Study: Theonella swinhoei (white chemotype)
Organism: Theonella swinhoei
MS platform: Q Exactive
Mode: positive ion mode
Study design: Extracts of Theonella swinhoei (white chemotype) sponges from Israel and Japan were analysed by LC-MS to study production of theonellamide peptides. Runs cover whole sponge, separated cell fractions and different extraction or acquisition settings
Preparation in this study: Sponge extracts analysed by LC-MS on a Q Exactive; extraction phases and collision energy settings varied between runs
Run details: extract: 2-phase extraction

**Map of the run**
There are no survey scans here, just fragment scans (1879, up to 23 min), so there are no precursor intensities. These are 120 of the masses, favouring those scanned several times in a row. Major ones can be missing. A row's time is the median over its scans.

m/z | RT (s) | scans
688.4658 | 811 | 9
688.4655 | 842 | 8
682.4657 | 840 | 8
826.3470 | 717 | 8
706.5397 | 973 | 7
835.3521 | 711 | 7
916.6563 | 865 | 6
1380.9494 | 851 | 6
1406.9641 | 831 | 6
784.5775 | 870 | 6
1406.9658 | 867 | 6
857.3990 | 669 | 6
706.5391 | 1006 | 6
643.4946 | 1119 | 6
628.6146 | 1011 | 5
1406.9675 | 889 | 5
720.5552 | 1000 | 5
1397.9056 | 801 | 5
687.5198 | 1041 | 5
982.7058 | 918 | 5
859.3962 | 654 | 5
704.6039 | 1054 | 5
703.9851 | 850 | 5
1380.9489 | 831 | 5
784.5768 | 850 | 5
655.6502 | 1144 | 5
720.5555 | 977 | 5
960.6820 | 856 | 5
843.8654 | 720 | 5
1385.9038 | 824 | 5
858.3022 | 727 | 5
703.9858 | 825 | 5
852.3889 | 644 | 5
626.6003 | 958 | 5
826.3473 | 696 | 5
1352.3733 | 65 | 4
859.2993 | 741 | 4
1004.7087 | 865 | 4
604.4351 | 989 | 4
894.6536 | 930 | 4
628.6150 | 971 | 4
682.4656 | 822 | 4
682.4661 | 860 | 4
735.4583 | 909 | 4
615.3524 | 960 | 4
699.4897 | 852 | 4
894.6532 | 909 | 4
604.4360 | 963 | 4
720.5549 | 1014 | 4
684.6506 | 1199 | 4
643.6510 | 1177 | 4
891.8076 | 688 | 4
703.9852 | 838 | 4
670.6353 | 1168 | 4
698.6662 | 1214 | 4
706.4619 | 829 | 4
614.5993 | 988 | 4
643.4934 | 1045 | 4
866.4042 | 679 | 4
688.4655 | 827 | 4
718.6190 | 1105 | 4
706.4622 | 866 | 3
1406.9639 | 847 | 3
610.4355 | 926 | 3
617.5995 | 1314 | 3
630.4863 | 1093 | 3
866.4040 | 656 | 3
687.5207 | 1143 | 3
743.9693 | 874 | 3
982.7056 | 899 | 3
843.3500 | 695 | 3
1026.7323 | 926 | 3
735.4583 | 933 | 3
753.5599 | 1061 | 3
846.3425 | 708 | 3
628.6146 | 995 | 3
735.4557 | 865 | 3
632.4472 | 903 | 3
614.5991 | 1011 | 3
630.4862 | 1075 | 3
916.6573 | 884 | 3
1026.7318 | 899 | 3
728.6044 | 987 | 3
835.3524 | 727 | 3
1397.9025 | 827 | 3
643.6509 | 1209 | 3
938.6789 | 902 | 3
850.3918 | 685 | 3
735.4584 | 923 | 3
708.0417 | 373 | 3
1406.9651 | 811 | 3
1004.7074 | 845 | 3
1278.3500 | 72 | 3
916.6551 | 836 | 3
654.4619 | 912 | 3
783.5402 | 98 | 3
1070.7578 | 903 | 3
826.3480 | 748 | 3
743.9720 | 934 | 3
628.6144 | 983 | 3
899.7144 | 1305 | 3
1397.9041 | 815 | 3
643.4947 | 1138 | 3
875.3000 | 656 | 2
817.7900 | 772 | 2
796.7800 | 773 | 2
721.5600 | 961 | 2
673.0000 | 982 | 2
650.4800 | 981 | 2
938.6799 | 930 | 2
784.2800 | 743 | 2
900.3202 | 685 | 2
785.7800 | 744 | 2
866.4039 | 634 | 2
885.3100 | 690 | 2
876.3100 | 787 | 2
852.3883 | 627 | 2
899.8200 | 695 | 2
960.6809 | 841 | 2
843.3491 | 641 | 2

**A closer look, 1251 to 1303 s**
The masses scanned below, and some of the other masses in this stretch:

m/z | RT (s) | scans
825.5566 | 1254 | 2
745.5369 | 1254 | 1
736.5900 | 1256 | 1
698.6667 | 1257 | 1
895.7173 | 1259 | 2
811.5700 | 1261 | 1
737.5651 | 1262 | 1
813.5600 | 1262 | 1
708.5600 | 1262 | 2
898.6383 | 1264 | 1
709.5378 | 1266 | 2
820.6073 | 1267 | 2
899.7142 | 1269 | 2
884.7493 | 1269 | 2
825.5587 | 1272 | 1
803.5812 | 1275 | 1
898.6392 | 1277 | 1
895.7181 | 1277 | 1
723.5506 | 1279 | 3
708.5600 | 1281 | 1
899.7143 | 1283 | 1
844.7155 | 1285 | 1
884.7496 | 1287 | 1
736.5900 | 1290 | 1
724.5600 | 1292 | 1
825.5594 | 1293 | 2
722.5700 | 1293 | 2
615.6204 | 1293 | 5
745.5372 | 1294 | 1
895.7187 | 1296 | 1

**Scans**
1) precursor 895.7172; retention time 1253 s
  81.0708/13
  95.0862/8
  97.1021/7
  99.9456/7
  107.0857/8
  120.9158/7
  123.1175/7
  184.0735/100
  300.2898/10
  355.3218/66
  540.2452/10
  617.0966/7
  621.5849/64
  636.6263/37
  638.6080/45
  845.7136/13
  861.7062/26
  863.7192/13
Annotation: Low-mass fragments fit 123.1175 C9H15+, 107.0857 C8H11+, 97.1021 C7H13+, 95.0862 C7H11+, 81.0708 C6H9+. No confident formula. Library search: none.

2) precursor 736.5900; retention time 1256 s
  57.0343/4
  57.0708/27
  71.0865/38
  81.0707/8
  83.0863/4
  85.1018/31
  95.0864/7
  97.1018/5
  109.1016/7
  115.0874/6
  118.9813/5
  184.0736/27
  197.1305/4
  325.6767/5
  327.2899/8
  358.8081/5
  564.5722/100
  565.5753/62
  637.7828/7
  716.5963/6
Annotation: Low-mass fragments fit 115.0874 C5H11N2O+, 109.1016 C8H13+, 97.1018 C7H13+, 95.0864 C7H11+, 85.1018 C6H13+, 81.0707 C6H9+, 71.0865 C5H11+, 57.0708 C4H9+. Ranked ion formulas (unconfirmed): C47H78NO5+, score 0.17. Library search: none.

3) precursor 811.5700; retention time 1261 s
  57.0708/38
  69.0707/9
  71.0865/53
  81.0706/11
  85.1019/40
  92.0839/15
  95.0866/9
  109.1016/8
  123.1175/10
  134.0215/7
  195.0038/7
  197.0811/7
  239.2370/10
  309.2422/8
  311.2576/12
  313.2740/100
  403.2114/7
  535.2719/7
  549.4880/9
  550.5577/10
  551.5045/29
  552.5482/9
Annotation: Tentative composition C42H84O12P+. Estimated probability 0.51.
Fragment ions: 57.0708 = C4H9+ | 69.0707 = C5H9+ | 71.0865 = C5H11+ | 81.0706 = C6H9+ | 85.1019 = C6H13+ | 95.0866 = C7H11+ | 109.1016 = C8H13+ | 123.1175 = C9H15+ | 197.0811 = C10H13O4+ | 239.2370 = C16H31O+ | 313.2740 = C19H37O3+ | 549.4880 = C35H65O4+ | 551.5045 = C35H67O4+

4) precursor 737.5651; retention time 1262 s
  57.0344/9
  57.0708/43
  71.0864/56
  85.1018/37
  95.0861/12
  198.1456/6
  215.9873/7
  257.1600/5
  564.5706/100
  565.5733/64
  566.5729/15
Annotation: Low-mass fragments fit 95.0861 C7H11+, 85.1018 C6H13+, 71.0864 C5H11+, 57.0708 C4H9+, 57.0344 C3H5O+. No confident formula. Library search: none.

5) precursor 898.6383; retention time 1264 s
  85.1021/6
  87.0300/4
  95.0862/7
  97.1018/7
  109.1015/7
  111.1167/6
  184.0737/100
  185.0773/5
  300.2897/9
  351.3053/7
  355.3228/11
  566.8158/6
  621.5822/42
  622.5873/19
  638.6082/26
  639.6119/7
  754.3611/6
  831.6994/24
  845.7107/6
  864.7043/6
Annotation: Tentative composition C46H93NO13P+. Estimated probability 0.64.
Fragment ions: 85.1021 = C6H13+ | 95.0862 = C7H11+ | 97.1018 = C7H13+ | 109.1015 = C8H13+ | 111.1167 = C8H15+ | 184.0737 = C5H15NO4P+ | 300.2897 = C18H38NO2+ | 351.3053 = C26H39+ | 355.3228 = C22H43O3+ | 621.5822 = C40H77O4+ | 638.6082 = C40H80NO4+

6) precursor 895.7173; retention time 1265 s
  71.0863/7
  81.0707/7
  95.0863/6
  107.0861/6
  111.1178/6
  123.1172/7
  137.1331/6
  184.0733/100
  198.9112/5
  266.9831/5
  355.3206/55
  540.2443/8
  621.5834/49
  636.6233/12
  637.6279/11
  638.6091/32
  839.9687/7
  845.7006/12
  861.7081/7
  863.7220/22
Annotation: Low-mass fragments fit 137.1331 C10H17+, 123.1172 C9H15+, 111.1178 C8H15+, 107.0861 C8H11+, 95.0863 C7H11+, 81.0707 C6H9+, 71.0863 C5H11+. No confident formula. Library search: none.

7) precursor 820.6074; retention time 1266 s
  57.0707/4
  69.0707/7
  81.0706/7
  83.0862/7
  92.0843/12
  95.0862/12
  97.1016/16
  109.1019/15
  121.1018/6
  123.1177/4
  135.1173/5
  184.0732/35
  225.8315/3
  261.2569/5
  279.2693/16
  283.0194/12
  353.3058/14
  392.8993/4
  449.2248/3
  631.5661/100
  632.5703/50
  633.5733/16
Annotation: PG 38:2, C44H83O10P, [M+NH4]+; phosphatidylglycerol (or its isomer BMP) by its class-specific fragments. Sum composition; the individual chains are not resolved.
Fragment ions: 57.0707 = C4H9+ | 69.0707 = C5H9+ | 81.0706 = C6H9+ | 83.0862 = C6H11+ | 95.0862 = C7H11+ | 97.1016 = C7H13+ | 109.1019 = C8H13+ | 121.1018 = C9H13+ | 123.1177 = C9H15+ | 135.1173 = C10H15+ | 279.2693 = C19H35O+ | 353.3058 = C22H41O3+ | 631.5661 = C41H75O4+

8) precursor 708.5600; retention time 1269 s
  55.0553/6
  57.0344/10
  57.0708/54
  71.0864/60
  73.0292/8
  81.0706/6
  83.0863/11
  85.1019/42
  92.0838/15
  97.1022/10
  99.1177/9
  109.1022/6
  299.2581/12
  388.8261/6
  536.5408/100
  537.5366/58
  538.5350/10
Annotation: Tentative composition C42H78NO5S+. Estimated probability 0.51.
Fragment ions: 55.0553 = C4H7+ | 57.0344 = C3H5O+ | 57.0708 = C4H9+ | 71.0864 = C5H11+ | 73.0292 = C3H5O2+ | 81.0706 = C6H9+ | 83.0863 = C6H11+ | 85.1019 = C6H13+ | 97.1022 = C7H13+ | 99.1177 = C7H15+ | 109.1022 = C8H13+ | 299.2581 = C18H35O3+ | 536.5408 = C35H70NO2+ | 538.5350 = C38H68N+

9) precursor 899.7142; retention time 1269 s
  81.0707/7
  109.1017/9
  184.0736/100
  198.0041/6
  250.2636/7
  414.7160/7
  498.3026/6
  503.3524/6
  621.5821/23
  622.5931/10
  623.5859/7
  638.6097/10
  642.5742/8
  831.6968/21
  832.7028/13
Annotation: Low-mass fragments fit 109.1017 C8H13+, 81.0707 C6H9+. No confident formula. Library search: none.

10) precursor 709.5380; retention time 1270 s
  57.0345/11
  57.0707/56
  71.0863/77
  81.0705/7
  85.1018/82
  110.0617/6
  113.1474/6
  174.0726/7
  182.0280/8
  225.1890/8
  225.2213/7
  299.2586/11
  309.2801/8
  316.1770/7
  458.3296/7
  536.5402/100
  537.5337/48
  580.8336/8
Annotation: Tentative composition C38H78O9P+. Estimated probability 0.52.
Fragment ions: 57.0345 = C3H5O+ | 57.0707 = C4H9+ | 71.0863 = C5H11+ | 81.0705 = C6H9+ | 85.1018 = C6H13+ | 225.2213 = C15H29O+ | 299.2586 = C18H35O3+ | 309.2801 = C20H37O2+

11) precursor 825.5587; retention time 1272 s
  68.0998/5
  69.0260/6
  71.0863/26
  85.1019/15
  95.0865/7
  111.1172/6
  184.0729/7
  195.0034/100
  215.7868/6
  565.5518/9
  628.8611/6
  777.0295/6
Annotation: Tentative composition C44H83NaO10P+.
Fragment ions: 71.0863 = C5H11+ | 85.1019 = C6H13+ | 95.0865 = C7H11+ | 111.1172 = C8H15+ | 195.0034 = C3H9NaO6P+

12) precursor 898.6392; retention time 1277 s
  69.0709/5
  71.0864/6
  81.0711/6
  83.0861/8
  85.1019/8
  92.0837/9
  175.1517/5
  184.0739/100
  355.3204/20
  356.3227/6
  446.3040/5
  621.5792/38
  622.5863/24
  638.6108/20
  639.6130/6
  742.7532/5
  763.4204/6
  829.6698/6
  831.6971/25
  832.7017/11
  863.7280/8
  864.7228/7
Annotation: Tentative composition C46H93NO13P+. Estimated probability 0.64.
Fragment ions: 69.0709 = C5H9+ | 71.0864 = C5H11+ | 81.0711 = C6H9+ | 83.0861 = C6H11+ | 85.1019 = C6H13+ | 184.0739 = C5H15NO4P+ | 446.3040 = C23H45NO5P+ | 638.6108 = C40H80NO4+

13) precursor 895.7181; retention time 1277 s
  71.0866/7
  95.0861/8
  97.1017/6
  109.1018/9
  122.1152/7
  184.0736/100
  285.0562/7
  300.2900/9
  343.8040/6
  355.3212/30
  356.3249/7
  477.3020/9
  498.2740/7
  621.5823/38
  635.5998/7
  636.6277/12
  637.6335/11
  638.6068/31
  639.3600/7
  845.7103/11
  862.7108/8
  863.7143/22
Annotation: Low-mass fragments fit 109.1018 C8H13+, 97.1017 C7H13+, 95.0861 C7H11+. No confident formula. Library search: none.

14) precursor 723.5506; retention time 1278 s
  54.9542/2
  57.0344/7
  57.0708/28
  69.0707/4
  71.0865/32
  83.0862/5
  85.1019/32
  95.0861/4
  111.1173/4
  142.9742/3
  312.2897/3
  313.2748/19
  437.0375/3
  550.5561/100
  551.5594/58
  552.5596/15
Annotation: Ranked ion formulas (unconfirmed): C41H75N2O8+, score 0.64. If C41H75N2O8+: fragment formulas: 551.5594 C40H71+, 550.5561 C36H72NO2+, 313.2748 C19H37O3+, 85.1019 C6H13+, 83.0862 C6H11+, 71.0865 C5H11+, 57.0708 C4H9+, 57.0344 C3H5O+. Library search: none.

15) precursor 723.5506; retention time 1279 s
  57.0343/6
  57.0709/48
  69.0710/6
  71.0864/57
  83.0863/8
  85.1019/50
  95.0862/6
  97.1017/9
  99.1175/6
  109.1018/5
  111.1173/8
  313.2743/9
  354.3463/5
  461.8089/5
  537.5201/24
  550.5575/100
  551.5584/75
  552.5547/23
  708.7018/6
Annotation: Ranked ion formulas (unconfirmed): C41H75N2O8+, score 0.53. If C41H75N2O8+: fragment formulas: 552.5547 C39H70N+, 551.5584 C40H71+, 550.5575 C36H72NO2+, 313.2743 C19H37O3+, 111.1173 C8H15+, 109.1018 C8H13+, 99.1175 C7H15+, 97.1017 C7H13+, 95.0862 C7H11+, 85.1019 C6H13+, 83.0863 C6H11+, 71.0864 C5H11+, 69.0710 C5H9+, 57.0709 C4H9+, 57.0343 C3H5O+. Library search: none.

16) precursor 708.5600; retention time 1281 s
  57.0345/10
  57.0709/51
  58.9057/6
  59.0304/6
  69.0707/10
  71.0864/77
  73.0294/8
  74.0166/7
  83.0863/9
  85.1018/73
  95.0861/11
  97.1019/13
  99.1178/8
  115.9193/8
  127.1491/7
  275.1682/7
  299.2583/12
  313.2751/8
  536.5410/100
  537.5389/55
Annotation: Tentative composition C42H78NO5S+. Estimated probability 0.51.
Fragment ions: 57.0345 = C3H5O+ | 57.0709 = C4H9+ | 69.0707 = C5H9+ | 71.0864 = C5H11+ | 73.0294 = C3H5O2+ | 83.0863 = C6H11+ | 85.1018 = C6H13+ | 95.0861 = C7H11+ | 97.1019 = C7H13+ | 99.1178 = C7H15+ | 127.1491 = C9H19+ | 275.1682 = C14H27O3S+ | 299.2583 = C18H35O3+ | 313.2751 = C19H37O3+ | 536.5410 = C35H70NO2+

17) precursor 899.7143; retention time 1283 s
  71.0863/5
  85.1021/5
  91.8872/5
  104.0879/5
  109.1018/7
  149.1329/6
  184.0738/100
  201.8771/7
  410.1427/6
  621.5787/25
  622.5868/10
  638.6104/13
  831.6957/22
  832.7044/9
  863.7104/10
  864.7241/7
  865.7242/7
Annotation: Low-mass fragments fit 149.1329 C11H17+, 109.1018 C8H13+, 85.1021 C6H13+, 71.0863 C5H11+. No confident formula. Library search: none.

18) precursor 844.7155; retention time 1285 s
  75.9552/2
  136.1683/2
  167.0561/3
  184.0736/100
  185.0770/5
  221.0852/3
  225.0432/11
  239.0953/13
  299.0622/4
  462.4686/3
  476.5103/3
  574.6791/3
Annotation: ether phosphatidylcholine; PC O-41:1; C49H98NO7P; [M+H]+. Sum composition; the individual chains are not resolved.
Fragment ions: 184.0736 = C5H15NO4P+

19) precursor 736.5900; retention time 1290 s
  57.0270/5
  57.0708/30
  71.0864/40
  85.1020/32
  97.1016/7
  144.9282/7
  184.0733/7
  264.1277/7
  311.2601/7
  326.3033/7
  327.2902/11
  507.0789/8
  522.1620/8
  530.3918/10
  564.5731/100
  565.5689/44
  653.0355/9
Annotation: Low-mass fragments fit 97.1016 C7H13+, 85.1020 C6H13+, 71.0864 C5H11+. No confident formula. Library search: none.

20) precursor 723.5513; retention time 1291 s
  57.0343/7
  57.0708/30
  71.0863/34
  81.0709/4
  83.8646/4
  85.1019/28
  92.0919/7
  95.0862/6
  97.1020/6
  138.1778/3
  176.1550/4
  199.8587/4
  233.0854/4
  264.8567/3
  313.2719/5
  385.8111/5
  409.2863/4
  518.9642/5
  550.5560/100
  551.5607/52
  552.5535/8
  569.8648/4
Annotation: Low-mass fragments fit 97.1020 C7H13+, 95.0862 C7H11+, 85.1019 C6H13+, 71.0863 C5H11+, 57.0343 C3H5O+. No confident formula. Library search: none.

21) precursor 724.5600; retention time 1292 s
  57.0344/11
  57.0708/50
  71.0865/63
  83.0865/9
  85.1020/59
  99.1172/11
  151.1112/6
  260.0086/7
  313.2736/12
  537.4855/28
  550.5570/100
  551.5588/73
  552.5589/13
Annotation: Low-mass fragments fit 99.1172 C7H15+, 85.1020 C6H13+, 83.0865 C6H11+, 71.0865 C5H11+, 57.0708 C4H9+, 57.0344 C3H5O+. No confident formula. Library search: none.

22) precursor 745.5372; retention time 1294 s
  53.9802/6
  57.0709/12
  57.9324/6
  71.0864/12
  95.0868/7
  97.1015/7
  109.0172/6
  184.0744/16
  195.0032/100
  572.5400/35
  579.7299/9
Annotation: Tentative composition C39H79NaO9P+. Estimated probability 0.58. Class: Glycerophospholipids.
Fragment ions: 57.0709 = C4H9+ | 71.0864 = C5H11+ | 95.0868 = C7H11+ | 97.1015 = C7H13+ | 195.0032 = C3H9NaO6P+

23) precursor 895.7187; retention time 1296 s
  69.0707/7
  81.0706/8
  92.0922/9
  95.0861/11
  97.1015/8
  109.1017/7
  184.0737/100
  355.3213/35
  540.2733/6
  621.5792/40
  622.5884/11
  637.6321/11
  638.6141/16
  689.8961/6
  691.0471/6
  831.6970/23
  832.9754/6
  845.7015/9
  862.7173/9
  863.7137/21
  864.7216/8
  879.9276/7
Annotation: Low-mass fragments fit 109.1017 C8H13+, 97.1015 C7H13+, 95.0861 C7H11+, 81.0706 C6H9+, 69.0707 C5H9+. No confident formula. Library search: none.

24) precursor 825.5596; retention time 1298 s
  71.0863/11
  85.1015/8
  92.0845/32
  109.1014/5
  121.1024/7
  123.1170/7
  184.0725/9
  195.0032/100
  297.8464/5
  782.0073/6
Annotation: Tentative composition C44H83NaO10P+.
Fragment ions: 71.0863 = C5H11+ | 85.1015 = C6H13+ | 109.1014 = C8H13+ | 121.1024 = C9H13+ | 123.1170 = C9H15+ | 195.0032 = C3H9NaO6P+

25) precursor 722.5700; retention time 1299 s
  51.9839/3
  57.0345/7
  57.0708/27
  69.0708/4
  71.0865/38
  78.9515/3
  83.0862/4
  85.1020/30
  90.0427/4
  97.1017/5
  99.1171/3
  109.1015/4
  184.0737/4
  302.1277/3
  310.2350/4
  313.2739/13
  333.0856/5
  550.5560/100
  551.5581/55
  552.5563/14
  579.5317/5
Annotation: Low-mass fragments fit 85.1020 C6H13+, 71.0865 C5H11+, 57.0708 C4H9+. No confident formula. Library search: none.

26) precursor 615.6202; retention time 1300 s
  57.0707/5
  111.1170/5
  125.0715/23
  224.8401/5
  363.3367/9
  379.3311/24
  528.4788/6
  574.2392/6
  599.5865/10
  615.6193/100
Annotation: Low-mass fragments fit 125.0715 C6H9N2O+, 111.1170 C8H15+, 57.0707 C4H9+. No confident formula. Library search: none.

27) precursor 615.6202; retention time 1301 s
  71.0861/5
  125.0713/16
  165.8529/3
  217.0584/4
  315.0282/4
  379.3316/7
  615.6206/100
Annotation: Low-mass fragments fit 125.0713 C6H9N2O+, 71.0861 C5H11+. No confident formula. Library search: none.

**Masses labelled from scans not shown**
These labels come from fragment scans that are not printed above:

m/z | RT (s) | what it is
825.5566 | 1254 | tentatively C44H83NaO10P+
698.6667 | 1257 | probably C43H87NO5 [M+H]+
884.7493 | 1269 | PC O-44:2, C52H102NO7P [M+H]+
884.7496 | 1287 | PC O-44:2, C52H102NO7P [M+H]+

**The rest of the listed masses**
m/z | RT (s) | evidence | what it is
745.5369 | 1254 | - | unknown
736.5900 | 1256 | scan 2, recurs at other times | unknown (perhaps background, or a peak's tail)
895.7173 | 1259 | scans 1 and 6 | unknown
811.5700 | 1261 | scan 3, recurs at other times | tentatively C42H84O12P+ (perhaps background, or a peak's tail)
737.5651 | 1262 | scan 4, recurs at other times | unknown (perhaps background, or a peak's tail)
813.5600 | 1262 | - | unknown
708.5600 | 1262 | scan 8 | tentatively C42H78NO5S+
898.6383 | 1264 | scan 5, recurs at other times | tentatively C46H93NO13P+ (perhaps background, or a peak's tail)
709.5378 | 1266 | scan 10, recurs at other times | tentatively C38H78O9P+ (perhaps background, or a peak's tail)
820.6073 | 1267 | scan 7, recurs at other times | PG 38:2 or its isomer BMP, C44H83O10P [M+NH4]+ (perhaps background, or a peak's tail)
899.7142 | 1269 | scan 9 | unknown
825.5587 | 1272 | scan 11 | tentatively C44H83NaO10P+
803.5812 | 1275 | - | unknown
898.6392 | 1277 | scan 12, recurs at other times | tentatively C46H93NO13P+ (perhaps background, or a peak's tail)
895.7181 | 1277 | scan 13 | unknown
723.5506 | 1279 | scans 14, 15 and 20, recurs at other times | unknown (perhaps background, or a peak's tail)
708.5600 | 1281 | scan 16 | tentatively C42H78NO5S+
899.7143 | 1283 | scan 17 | unknown
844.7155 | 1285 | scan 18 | PC O-41:1, C49H98NO7P [M+H]+
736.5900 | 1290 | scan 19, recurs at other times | unknown (perhaps background, or a peak's tail)
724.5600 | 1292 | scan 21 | unknown
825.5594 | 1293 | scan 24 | tentatively C44H83NaO10P+
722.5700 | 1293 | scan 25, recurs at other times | unknown (perhaps background, or a peak's tail)
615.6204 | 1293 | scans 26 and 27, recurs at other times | unknown (perhaps background, or a peak's tail)
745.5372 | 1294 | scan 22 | tentatively C39H79NaO9P+
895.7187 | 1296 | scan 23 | unknown